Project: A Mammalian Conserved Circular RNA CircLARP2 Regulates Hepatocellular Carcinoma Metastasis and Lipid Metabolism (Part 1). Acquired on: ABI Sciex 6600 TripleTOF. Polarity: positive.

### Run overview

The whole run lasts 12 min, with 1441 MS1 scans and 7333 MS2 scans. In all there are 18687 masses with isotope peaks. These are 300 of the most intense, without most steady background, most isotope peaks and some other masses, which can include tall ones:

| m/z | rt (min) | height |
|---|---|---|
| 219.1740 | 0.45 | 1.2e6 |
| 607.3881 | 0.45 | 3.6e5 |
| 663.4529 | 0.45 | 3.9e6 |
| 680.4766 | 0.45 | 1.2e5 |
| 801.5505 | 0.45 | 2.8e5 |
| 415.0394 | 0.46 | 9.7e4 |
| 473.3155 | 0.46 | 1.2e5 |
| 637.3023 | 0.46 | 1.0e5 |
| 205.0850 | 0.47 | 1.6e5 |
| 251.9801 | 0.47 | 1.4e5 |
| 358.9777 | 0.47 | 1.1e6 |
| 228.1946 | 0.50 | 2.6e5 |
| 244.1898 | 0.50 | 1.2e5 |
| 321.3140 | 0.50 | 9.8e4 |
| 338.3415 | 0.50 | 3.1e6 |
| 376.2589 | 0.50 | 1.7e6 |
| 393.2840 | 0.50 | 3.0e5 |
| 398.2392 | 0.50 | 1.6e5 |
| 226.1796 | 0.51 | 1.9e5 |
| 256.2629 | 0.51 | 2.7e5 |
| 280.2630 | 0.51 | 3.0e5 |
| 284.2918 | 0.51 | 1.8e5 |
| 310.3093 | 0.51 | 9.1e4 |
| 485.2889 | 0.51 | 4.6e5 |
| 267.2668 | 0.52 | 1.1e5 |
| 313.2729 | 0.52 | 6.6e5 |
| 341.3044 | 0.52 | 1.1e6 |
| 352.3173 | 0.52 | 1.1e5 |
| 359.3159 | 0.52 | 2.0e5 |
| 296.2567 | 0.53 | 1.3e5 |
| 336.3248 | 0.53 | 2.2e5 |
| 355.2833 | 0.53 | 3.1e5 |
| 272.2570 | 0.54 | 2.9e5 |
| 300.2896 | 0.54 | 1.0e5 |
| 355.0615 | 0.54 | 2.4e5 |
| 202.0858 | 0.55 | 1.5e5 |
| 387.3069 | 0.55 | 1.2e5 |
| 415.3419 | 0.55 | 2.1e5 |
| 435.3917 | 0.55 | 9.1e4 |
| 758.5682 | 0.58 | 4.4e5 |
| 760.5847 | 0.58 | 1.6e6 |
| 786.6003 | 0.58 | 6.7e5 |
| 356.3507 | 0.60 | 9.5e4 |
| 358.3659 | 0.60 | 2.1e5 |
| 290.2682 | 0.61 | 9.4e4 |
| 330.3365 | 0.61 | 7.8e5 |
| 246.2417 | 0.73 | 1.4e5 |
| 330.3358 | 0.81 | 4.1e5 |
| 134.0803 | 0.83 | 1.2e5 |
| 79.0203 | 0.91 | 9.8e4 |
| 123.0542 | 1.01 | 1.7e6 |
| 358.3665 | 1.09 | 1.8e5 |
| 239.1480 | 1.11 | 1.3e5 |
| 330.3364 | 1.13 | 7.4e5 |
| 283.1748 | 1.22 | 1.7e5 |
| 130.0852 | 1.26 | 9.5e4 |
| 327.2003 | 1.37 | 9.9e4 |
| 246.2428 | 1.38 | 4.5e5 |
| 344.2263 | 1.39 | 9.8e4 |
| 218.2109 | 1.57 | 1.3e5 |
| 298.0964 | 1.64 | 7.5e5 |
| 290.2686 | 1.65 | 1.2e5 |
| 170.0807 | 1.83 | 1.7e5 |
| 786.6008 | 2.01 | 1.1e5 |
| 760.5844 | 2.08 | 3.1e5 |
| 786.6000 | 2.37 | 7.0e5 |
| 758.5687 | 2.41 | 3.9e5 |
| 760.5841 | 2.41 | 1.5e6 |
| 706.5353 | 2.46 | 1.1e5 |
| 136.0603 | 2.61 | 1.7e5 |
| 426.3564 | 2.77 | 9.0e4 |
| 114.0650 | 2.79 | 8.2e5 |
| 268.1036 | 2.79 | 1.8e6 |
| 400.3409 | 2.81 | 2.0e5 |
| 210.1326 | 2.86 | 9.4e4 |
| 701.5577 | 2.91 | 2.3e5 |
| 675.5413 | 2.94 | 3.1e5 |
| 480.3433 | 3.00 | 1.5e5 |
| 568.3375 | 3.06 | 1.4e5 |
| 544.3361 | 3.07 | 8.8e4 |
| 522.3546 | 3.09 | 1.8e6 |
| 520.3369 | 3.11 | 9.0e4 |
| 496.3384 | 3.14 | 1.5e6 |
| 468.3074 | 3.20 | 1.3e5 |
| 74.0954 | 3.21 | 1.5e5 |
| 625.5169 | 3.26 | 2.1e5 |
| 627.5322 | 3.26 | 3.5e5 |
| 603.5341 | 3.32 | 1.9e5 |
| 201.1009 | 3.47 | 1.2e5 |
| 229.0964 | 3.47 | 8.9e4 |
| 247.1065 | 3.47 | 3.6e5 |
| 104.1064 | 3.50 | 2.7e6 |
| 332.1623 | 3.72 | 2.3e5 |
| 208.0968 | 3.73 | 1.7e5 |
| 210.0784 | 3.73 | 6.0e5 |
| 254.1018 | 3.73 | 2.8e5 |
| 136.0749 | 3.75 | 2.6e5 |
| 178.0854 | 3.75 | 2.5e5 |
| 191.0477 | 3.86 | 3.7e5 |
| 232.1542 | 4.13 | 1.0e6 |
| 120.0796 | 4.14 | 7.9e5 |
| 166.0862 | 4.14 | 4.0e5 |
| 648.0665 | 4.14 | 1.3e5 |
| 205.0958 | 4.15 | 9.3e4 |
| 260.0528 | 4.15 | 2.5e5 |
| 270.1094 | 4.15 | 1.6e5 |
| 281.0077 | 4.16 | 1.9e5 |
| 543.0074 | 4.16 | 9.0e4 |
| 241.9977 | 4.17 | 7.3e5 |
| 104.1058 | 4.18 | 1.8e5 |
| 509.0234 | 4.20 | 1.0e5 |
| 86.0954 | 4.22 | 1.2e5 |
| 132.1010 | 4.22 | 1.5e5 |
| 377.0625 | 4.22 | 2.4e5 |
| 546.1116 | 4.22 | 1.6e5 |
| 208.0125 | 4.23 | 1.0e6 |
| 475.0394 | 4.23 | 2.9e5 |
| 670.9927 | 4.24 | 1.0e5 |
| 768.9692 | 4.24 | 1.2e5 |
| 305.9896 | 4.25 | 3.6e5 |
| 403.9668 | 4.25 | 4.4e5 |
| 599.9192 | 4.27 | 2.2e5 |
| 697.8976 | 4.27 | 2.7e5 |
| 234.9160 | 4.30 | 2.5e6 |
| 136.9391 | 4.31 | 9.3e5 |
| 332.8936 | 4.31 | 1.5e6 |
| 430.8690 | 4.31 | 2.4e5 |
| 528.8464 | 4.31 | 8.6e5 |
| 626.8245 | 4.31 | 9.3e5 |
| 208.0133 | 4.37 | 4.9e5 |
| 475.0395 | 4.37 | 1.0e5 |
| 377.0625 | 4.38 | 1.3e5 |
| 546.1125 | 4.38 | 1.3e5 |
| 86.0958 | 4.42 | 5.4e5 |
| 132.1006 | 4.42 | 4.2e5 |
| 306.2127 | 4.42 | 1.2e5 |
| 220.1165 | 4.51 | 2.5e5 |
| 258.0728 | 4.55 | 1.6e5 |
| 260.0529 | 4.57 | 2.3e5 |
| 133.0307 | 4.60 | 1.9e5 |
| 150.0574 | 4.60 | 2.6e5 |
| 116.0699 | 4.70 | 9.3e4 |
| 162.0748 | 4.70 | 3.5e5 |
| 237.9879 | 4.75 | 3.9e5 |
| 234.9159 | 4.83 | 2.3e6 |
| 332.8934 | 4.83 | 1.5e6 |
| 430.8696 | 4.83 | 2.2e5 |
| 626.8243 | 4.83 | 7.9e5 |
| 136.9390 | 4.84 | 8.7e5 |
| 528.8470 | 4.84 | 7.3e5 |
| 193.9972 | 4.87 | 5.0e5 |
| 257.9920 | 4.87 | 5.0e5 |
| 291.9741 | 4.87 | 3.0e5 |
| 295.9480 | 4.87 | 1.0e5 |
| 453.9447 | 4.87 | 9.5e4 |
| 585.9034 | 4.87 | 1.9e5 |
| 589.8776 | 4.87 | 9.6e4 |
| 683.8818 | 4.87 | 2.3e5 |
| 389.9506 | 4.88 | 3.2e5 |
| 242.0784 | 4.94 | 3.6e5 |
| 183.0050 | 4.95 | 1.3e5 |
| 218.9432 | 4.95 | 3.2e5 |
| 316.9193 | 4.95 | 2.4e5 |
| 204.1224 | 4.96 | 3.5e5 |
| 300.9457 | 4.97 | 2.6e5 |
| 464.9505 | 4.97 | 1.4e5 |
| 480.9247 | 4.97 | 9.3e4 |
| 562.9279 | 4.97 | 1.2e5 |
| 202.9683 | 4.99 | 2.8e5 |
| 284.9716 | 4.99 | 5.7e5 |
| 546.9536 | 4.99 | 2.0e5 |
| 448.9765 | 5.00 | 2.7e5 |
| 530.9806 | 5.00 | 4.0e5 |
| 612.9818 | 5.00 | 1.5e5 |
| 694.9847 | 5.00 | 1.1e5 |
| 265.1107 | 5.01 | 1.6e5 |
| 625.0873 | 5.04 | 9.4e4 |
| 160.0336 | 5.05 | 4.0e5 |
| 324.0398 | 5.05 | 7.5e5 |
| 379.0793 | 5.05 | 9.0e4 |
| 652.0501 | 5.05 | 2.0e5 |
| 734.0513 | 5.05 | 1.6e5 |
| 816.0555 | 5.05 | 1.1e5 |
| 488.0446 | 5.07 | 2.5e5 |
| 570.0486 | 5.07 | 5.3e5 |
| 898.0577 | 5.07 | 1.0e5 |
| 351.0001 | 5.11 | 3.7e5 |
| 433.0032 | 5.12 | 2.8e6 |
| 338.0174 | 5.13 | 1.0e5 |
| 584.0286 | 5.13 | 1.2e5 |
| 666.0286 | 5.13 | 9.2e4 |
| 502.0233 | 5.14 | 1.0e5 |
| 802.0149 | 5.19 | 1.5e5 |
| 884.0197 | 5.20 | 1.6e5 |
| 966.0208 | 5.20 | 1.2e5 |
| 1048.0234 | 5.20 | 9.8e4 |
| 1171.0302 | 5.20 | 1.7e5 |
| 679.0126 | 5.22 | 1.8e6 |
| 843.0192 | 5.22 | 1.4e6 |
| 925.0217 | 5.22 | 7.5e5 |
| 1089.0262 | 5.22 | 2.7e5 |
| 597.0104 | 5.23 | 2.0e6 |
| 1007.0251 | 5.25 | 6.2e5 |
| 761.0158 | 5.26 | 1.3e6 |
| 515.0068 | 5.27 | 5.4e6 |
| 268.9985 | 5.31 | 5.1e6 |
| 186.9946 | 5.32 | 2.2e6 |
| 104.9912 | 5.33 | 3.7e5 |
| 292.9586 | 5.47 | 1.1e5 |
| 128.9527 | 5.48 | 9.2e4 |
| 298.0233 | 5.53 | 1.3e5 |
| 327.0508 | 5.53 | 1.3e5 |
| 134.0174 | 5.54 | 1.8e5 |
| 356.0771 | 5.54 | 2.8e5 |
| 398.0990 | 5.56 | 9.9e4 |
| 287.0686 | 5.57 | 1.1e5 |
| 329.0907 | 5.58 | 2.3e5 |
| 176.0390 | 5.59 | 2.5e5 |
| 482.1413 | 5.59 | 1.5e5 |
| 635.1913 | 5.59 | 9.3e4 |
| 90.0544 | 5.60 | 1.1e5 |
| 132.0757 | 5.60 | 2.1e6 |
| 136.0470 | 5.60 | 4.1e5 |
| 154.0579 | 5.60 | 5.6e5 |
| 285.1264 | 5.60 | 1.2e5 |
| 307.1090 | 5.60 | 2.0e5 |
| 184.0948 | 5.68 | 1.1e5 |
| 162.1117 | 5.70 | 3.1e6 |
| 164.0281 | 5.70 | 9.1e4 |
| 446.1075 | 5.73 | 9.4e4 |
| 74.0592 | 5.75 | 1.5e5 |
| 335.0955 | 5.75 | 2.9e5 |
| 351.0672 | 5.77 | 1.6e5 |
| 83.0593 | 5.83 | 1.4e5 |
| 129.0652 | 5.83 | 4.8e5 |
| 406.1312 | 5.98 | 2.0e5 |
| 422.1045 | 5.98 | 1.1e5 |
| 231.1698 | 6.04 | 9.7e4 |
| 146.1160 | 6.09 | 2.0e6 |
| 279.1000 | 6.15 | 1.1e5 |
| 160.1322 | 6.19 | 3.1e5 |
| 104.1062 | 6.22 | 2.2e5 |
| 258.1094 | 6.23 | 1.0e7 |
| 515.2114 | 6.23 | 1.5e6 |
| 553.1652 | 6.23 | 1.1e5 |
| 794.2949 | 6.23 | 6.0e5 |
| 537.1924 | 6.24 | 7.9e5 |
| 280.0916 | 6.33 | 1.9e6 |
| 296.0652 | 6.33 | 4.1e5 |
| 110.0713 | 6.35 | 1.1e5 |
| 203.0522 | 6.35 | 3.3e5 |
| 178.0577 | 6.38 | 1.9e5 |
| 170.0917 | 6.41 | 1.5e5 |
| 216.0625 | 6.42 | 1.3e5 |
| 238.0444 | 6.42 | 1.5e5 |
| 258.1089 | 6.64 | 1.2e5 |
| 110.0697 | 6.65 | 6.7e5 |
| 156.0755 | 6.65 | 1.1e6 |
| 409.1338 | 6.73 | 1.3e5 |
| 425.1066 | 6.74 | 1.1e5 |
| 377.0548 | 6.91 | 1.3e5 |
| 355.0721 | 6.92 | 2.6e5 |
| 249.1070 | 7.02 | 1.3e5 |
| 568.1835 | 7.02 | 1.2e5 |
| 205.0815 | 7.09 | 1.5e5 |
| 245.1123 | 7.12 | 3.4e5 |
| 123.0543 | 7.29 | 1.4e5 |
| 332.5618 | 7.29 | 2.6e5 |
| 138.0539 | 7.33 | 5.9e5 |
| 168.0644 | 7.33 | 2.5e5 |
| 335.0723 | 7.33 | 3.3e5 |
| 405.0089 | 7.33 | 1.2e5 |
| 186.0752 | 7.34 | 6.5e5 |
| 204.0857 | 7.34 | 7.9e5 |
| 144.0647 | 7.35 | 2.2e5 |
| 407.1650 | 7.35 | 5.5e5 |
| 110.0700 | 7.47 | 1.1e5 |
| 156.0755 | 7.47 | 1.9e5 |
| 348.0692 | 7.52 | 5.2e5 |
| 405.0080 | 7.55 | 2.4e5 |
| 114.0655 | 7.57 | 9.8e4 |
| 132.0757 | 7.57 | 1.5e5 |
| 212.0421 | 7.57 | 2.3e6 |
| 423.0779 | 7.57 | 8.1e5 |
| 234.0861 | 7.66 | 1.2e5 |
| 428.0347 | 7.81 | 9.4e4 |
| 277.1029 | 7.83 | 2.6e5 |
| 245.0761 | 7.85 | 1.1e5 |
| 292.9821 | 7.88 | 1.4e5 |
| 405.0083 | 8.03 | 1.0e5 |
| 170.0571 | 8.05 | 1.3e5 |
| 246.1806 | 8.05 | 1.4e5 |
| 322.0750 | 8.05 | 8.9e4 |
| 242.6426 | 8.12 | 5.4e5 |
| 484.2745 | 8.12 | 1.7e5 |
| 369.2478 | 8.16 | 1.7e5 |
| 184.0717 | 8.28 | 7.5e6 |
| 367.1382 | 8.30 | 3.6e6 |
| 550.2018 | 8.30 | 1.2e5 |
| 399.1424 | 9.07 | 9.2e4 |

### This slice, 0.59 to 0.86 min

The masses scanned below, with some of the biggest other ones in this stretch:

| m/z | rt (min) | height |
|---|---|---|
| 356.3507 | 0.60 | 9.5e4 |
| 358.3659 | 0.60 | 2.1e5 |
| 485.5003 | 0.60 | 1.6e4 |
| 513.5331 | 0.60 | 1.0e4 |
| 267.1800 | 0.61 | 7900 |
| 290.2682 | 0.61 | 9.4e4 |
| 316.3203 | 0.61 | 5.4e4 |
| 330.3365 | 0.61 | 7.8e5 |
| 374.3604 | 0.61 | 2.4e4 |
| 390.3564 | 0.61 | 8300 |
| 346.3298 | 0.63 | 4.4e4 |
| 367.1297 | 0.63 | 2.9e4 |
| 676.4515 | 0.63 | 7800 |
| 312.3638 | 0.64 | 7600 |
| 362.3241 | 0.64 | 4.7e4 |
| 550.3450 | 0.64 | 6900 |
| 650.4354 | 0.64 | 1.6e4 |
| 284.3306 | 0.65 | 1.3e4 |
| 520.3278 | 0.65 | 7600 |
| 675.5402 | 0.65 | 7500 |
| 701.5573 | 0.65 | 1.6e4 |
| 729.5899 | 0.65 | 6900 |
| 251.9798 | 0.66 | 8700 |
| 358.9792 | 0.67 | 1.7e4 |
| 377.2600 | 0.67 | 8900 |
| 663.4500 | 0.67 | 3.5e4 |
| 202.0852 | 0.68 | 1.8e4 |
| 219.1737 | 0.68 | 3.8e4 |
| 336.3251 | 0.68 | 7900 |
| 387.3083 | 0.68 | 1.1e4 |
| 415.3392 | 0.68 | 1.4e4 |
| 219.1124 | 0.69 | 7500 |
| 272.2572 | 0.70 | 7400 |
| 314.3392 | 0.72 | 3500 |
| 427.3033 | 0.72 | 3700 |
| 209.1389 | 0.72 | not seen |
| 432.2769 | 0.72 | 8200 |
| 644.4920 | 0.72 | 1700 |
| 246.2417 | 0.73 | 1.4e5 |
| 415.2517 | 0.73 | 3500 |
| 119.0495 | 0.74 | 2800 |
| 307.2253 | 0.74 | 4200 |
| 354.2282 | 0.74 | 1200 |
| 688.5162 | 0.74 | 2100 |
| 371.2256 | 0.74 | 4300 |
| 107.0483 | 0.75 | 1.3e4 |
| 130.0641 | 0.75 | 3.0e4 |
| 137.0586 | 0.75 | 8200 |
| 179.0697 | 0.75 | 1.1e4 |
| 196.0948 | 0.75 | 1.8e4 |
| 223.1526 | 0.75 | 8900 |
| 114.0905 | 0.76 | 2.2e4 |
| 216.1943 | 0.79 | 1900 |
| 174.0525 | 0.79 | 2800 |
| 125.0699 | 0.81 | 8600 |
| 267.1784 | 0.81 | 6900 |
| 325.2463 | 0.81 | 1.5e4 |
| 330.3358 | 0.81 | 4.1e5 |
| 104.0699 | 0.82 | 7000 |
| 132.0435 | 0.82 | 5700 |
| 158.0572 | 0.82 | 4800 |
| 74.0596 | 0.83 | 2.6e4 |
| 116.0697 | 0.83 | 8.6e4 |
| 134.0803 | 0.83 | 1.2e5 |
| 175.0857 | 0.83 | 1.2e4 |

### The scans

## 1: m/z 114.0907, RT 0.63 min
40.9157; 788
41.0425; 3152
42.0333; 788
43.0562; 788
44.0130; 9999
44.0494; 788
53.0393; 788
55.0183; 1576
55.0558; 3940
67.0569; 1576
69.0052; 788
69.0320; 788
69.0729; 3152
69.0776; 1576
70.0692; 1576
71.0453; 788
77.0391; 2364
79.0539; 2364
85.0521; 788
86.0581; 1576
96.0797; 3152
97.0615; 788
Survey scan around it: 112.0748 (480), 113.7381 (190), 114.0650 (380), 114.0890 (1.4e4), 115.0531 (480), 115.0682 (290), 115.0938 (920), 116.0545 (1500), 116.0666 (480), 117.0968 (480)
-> The ion is C6H12NO+. A better scan would help confirm this.

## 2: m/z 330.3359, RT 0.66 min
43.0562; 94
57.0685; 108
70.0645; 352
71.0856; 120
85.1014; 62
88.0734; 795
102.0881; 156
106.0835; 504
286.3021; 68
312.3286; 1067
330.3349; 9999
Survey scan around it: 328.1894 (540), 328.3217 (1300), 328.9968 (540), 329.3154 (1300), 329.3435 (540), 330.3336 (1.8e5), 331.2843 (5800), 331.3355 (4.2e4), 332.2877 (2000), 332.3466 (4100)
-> Tentative composition C20H44NO2+. This spectrum alone may not be enough to confirm it.

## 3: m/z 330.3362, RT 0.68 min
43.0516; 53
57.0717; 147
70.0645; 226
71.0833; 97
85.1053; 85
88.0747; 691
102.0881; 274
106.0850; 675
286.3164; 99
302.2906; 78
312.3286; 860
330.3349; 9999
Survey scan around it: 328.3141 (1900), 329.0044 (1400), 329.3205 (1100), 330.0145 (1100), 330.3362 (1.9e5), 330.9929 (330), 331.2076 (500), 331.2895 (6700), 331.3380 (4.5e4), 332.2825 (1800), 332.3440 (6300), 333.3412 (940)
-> Tentative composition C20H44NO2+. This spectrum alone may not be enough to confirm it.
Annotated peaks: 70.0645: C4H8N+; 88.0747: C4H10NO+; 106.0850: C4H12NO2+; 330.3349: C20H44NO2+ precursor

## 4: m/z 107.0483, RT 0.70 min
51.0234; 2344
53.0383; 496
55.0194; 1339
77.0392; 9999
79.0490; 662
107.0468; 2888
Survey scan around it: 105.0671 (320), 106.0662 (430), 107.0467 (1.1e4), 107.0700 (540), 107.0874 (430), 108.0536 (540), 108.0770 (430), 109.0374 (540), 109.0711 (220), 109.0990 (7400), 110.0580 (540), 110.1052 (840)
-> The ion is C7H7O+.
Annotated peaks: 51.0234: C4H3+ (C3H4O lost); 53.0383: C4H5+ (C3H2O lost); 77.0392: C6H5+ (CH2O lost)

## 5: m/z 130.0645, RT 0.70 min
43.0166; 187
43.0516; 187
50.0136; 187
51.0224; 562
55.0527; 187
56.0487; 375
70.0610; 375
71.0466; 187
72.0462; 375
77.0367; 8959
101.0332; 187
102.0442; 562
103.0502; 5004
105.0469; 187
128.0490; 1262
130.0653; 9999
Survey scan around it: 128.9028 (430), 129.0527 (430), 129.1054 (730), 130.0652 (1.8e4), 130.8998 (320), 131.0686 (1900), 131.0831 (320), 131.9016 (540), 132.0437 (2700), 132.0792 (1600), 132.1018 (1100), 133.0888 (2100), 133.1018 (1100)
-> The ion is C9H8N+. A better scan would help confirm this. Much of the strong signal is not assigned to this ion.

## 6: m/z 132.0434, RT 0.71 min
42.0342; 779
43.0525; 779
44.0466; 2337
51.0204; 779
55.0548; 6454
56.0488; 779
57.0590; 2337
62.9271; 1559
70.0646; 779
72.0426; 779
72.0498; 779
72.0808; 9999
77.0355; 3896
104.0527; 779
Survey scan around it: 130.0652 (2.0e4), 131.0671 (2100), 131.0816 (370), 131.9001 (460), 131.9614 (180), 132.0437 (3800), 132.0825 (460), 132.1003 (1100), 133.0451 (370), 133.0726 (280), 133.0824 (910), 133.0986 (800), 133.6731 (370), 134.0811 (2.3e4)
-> The ion is C8H6NO+. Possibly formed in the source. Much of the strong signal is not assigned to this ion.

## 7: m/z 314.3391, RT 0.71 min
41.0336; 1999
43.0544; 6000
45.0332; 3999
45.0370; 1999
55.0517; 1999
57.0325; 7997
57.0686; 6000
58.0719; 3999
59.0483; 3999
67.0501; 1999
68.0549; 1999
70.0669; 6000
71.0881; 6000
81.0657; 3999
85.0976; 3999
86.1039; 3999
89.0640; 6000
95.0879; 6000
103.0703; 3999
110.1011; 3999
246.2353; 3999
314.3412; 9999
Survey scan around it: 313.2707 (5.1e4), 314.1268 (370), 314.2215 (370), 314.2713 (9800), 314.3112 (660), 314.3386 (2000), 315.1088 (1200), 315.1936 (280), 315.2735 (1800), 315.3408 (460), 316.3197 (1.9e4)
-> Low-mass fragments fit 59.0483 C3H7O+, 57.0686 C4H9+, 57.0325 C3H5O+, 45.0332 C2H5O+, 43.0544 C3H7+. No confident formula. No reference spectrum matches. The spectrum may be mixed.

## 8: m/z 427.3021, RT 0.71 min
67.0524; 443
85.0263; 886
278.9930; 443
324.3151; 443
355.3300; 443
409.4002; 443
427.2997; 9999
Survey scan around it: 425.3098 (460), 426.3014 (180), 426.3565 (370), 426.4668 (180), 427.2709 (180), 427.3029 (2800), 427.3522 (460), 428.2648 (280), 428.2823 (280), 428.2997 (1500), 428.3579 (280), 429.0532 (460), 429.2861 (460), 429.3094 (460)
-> Tentative composition C22H44NaO6+. This ion alone may not settle the call.

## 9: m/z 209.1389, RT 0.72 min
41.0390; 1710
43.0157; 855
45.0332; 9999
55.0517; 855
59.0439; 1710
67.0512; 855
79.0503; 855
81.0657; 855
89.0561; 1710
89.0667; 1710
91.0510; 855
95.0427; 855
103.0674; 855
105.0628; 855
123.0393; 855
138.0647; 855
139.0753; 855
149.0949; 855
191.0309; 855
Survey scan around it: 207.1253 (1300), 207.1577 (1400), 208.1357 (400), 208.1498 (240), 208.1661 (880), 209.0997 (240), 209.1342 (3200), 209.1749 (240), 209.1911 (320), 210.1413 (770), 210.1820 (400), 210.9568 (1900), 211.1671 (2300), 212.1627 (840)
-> [M+H]+ of C9H20O5; best candidate, uncertain: COCCOCCOCCOCCO. Likely class: Organooxygen compounds.
Candidates for C9H20O5 [M+H]+, with the chance of each: COCCOCCOCCOCCO, p=0.66; not listed, p=0.34
Annotated peaks: 41.0390: C3H5+; 45.0332: C2H5O+ (C7H16O4 lost); 139.0753: C8H11O2+

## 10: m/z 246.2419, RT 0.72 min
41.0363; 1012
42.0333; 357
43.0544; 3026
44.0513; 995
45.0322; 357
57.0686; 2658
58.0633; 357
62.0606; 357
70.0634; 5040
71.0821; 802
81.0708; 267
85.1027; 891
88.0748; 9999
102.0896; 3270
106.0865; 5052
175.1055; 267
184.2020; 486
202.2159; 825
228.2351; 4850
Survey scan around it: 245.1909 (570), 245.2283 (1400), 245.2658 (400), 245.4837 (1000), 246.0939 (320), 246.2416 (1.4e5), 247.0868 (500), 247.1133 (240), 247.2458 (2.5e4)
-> Low-mass fragments fit 106.0865 C4H12NO2+, 88.0748 C4H10NO+, 57.0686 C4H9+, 43.0544 C3H7+. No confident formula. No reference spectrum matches.

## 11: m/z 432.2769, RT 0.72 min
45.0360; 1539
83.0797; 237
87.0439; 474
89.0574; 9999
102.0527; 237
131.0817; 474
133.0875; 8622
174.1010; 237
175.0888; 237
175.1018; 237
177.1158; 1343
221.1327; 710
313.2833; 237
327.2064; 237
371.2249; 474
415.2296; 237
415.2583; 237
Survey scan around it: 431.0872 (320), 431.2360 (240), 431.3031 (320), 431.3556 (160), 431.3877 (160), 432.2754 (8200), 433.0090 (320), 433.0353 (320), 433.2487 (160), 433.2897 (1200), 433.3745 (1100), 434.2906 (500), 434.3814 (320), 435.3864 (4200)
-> The ion is C18H42NO10+. A better scan would help confirm this. Much of the strong signal is not assigned to this ion.

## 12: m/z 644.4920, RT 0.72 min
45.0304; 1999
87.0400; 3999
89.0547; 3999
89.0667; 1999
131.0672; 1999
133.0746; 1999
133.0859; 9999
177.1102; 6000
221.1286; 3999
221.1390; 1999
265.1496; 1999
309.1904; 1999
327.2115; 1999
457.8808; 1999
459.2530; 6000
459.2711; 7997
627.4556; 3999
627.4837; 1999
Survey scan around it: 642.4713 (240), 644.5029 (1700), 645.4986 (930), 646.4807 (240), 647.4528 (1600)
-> Tentatively CCCCCCCCCCCCOCCOCCOCCOCCOCCOCCOCCOCCOCCOCCO or a related isomer (C32H66O11, [M+NH4]+).

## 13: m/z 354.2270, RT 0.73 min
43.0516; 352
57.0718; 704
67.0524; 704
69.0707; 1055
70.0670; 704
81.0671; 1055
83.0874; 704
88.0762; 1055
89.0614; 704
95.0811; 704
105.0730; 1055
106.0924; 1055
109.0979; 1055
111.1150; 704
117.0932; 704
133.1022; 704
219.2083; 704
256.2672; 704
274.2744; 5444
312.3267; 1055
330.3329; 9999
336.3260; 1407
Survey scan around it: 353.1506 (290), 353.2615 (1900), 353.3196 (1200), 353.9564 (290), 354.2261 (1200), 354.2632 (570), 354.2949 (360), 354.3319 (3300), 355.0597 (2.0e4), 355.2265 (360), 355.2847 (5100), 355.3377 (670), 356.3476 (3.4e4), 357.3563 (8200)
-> Low-mass fragments fit 88.0762 C4H10NO+, 69.0707 C5H9+. No confident formula. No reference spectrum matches. The spectrum may be mixed.

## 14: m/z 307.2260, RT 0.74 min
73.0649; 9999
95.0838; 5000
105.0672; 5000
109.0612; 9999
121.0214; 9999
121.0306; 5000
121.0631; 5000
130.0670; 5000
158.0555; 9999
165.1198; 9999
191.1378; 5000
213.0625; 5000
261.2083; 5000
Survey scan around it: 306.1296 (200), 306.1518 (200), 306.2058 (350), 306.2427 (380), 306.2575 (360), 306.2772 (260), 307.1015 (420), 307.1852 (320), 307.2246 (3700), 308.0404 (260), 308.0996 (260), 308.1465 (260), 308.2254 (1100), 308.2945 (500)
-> Tentative composition C19H31O3+. This spectrum alone may not be enough to confirm it. Much of the strong signal is not assigned to this ion.

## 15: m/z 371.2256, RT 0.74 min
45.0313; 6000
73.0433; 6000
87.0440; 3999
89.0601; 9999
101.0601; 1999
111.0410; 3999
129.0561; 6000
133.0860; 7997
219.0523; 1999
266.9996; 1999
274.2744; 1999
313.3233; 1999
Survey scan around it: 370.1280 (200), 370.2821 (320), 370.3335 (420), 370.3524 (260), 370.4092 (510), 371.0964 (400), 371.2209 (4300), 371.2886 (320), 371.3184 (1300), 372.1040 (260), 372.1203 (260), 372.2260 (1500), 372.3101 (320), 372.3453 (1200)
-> Tentative composition C16H35O9+. This ion alone may not settle the call.

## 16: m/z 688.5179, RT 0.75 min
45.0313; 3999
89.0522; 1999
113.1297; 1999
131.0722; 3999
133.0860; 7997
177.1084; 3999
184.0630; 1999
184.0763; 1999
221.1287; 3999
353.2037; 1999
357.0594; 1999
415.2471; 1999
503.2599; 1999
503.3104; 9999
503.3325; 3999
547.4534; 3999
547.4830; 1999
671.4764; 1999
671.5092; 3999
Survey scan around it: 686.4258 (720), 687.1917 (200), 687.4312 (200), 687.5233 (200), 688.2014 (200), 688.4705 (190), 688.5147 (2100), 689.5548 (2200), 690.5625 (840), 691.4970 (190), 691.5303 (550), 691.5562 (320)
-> Tentative composition C34H74NO12+. A better scan would help confirm this.

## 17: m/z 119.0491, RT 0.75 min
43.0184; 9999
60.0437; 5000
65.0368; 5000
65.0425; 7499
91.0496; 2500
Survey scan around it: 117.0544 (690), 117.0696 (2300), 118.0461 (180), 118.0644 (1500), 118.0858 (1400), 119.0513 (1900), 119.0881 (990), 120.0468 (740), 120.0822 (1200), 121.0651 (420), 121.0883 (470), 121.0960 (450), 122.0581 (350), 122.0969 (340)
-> Tentative composition C8H7O+. Much of the strong signal is not assigned to this ion.

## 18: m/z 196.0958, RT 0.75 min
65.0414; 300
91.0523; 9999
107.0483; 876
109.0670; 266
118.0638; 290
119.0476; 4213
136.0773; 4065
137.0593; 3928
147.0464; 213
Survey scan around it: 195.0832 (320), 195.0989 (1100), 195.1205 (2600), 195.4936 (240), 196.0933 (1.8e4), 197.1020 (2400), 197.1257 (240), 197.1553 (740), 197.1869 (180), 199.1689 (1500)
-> Putatively Tyrosine methyl ester (C10H13NO3, [M+H]+): c1(O)ccc(CC(N)C(=O)OC)cc1.
Annotated peaks: 107.0483: C7H7O+ hydroxybenzyl; 118.0638: C8H8N+ (C2H6O3 lost); 119.0476: C8H7O+ (C2H7NO2 lost); 137.0593: C8H9O2+ (C2H5NO lost)

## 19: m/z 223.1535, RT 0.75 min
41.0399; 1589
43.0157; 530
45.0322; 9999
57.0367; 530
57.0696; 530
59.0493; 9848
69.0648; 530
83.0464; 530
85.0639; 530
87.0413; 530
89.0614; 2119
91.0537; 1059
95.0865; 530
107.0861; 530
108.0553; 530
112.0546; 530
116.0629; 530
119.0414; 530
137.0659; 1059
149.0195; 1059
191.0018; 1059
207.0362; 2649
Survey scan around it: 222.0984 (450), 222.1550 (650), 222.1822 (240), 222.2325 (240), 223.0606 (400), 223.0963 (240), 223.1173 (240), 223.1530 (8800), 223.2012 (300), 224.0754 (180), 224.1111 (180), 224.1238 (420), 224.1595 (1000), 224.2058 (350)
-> C10H23O5+; most likely C10H22O5 as [M+H]+. No structure assigned. Likely class: Organooxygen compounds.
Candidates for C10H22O5 [M+H]+, with the chance of each: Tetraglyme, COCCOCCOCCOCCOC, p=0.26; COCCOCCCOCCOCCO (in silico), p=0.05; CC(O)COC(C)COCCOCCO (in silico), p=0.03; not listed, p=0.66
Annotated peaks: 41.0399: C3H5+; 45.0322: C2H5O+ (C8H18O4 lost); 57.0696: C4H9+ (C6H14O5 lost); 59.0493: C3H7O+ (C7H16O4 lost); 85.0639: C5H9O+; 91.0537: C7H7+; 95.0865: C7H11+; 107.0861: C8H11+

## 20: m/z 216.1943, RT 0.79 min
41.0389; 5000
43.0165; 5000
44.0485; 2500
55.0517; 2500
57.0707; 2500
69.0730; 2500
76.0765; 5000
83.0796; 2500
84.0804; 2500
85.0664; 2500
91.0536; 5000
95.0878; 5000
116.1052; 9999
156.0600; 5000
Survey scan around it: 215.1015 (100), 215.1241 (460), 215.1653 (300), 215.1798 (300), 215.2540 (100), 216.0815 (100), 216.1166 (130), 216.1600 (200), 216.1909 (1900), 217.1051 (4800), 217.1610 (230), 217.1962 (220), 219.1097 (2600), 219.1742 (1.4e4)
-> Tentative composition C12H26NO2+.

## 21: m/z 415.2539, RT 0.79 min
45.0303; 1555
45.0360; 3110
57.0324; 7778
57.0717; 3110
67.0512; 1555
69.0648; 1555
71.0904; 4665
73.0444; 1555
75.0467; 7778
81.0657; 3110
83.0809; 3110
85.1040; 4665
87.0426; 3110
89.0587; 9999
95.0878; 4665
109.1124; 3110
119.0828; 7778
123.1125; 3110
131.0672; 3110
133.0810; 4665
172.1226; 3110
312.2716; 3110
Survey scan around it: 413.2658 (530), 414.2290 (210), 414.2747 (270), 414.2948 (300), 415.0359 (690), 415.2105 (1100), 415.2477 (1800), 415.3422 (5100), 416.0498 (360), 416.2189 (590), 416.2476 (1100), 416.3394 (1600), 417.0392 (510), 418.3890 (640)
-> Low-mass fragments fit 89.0587 C4H9O2+, 87.0426 C4H7O2+, 57.0324 C3H5O+. Often a marker: 89.0587 (polyethylene glycol unit); isomers are possible. No confident formula. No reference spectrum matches.

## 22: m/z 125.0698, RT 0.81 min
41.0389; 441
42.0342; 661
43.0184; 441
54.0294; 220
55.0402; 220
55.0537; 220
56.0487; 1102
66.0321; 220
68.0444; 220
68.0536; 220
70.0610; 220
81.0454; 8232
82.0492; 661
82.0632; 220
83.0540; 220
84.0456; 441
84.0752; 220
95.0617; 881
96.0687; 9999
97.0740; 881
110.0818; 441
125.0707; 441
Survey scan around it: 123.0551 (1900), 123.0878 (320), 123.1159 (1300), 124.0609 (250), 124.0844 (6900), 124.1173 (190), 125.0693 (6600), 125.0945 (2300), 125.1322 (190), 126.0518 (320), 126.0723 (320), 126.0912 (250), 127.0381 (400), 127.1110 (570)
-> C6H9N2O+; most likely C6H8N2O as [M+H]+. No structure assigned. Likely class: Azoles.
Candidates for C6H8N2O [M+H]+, with the chance of each: 2-(3-methylimidazol-4-yl)acetaldehyde, Cn1cncc1CC=O, p=0.37; Cn1cnc(CC=O)c1, p=0.19; 4-methylpyrazine-1-carbaldehyde, CN1C=CN(C=O)C=C1, p=0.03; not listed, p=0.41
Annotated peaks: 41.0389: C3H5+ (C3H4N2O lost); 42.0342: C2H4N+ (C4H5NO lost); 43.0184: C2H3O+ (C4H6N2 lost); 56.0487: C3H6N+ (C3H3NO lost); 81.0454: C4H5N2+ (C2H4O lost); 84.0456: C4H6NO+ (C2H3N lost); 125.0707: C6H9N2O+ precursor

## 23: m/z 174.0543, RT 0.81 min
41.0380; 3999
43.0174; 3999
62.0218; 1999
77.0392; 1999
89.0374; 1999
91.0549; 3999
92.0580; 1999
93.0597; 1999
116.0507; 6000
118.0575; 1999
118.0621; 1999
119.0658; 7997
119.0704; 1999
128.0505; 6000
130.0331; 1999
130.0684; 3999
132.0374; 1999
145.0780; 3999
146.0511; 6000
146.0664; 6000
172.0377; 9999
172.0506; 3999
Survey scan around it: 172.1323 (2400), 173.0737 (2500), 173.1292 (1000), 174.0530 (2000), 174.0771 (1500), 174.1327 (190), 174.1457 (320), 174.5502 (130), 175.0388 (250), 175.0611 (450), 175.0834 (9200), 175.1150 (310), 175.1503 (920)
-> Tentative composition C10H8NO2+. Much of the strong signal is not assigned to this ion. The spectrum may be mixed.

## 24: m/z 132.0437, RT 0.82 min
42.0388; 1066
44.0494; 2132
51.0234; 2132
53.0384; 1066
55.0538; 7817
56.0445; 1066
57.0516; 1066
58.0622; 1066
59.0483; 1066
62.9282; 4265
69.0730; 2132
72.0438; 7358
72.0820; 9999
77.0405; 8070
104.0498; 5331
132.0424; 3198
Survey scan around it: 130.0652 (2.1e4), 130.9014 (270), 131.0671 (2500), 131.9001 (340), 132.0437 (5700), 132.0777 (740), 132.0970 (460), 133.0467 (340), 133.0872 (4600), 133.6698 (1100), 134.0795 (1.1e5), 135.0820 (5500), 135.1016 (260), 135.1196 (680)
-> Tentative composition C8H6NO+. This ion alone may not settle the call. Much of the strong signal is not assigned to this ion.

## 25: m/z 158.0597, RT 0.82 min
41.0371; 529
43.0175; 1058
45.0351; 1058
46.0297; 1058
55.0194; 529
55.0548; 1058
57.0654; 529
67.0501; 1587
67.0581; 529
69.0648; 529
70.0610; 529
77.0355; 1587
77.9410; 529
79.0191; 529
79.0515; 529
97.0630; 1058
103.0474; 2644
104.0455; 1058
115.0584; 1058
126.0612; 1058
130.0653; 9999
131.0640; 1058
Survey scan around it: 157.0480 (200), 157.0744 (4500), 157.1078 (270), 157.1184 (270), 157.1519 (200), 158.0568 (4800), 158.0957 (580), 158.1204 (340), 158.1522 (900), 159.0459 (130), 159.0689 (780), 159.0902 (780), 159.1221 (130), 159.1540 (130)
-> Tentative composition C10H8NO+.

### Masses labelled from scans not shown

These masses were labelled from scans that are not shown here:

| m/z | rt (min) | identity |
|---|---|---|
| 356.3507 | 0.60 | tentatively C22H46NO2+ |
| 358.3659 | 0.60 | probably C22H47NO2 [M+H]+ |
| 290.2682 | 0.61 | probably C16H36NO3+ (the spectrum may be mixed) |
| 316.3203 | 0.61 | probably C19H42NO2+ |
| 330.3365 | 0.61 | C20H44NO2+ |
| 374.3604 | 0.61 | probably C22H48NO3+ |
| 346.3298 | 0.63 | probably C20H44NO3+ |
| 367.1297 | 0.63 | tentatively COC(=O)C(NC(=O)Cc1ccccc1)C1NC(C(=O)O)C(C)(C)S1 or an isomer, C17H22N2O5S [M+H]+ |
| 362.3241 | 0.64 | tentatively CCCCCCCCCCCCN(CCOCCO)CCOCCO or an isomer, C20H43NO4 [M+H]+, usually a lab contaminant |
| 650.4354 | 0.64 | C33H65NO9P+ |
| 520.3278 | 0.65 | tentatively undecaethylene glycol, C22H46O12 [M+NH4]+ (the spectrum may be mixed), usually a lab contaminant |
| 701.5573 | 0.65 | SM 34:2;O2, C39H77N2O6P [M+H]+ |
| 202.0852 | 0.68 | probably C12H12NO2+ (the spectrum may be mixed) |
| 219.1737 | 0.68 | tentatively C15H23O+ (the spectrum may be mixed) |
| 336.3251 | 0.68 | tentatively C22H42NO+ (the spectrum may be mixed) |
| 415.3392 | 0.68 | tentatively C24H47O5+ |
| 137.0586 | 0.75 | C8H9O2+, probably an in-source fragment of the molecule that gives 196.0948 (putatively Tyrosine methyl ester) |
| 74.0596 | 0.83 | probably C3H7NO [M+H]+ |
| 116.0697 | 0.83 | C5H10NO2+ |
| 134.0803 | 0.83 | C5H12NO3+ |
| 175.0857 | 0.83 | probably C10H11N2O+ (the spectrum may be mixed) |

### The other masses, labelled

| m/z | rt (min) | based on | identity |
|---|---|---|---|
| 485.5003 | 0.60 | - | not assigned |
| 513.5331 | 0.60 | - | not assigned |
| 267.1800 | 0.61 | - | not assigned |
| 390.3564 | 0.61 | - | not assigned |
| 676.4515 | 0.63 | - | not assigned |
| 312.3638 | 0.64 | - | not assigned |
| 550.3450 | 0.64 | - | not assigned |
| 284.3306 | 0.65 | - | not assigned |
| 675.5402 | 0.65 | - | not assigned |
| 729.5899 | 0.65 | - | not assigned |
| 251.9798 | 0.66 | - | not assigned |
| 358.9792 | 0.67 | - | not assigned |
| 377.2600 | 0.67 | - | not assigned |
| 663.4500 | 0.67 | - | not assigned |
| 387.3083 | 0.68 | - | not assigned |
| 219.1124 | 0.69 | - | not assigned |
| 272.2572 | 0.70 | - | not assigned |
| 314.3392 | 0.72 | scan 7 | not assigned |
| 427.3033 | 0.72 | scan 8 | tentatively C22H44NaO6+ |
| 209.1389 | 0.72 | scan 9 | tentatively COCCOCCOCCOCCO, C9H20O5 [M+H]+, usually a lab contaminant (not in the survey scan, so doubtful) |
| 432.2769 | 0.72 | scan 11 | probably C18H42NO10+ (the spectrum may be mixed) |
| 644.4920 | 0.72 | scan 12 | tentatively CCCCCCCCCCCCOCCOCCOCCOCCOCCOCCOCCOCCOCCOCCO or an isomer, C32H66O11 [M+NH4]+, usually a lab contaminant |
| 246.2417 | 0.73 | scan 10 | not assigned |
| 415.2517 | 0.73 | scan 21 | not assigned |
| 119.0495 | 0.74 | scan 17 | tentatively C8H7O+ (the spectrum may be mixed) |
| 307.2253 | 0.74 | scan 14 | tentatively C19H31O3+ (the spectrum may be mixed) |
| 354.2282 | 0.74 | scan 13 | not assigned |
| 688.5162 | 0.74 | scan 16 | tentatively C34H74NO12+ |
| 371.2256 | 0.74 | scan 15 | tentatively C16H35O9+ |
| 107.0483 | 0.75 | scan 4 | C7H7O+ |
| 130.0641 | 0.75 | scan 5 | probably C9H8N+ (the spectrum may be mixed) |
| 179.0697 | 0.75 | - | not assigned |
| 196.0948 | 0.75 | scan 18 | putatively Tyrosine methyl ester, C10H13NO3 [M+H]+ |
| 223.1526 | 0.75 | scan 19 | probably C10H22O5 [M+H]+ |
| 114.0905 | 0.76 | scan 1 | probably C6H12NO+ |
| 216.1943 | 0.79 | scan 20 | tentatively C12H26NO2+ |
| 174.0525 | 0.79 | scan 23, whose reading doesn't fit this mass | not assigned |
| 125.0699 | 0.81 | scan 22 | probably C6H8N2O [M+H]+ |
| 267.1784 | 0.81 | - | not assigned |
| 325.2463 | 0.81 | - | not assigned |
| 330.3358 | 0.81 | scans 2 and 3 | tentatively C20H44NO2+ |
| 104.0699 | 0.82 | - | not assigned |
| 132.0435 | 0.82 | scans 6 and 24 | probably C8H6NO+ (the spectrum may be mixed) |
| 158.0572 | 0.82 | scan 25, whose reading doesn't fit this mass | not assigned |

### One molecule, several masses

- At 0.75 min, 2 masses probably come from one molecule, putatively Tyrosine methyl ester (C10H13NO3): 196.0948 [M+H]+ and 137.0586 fragment.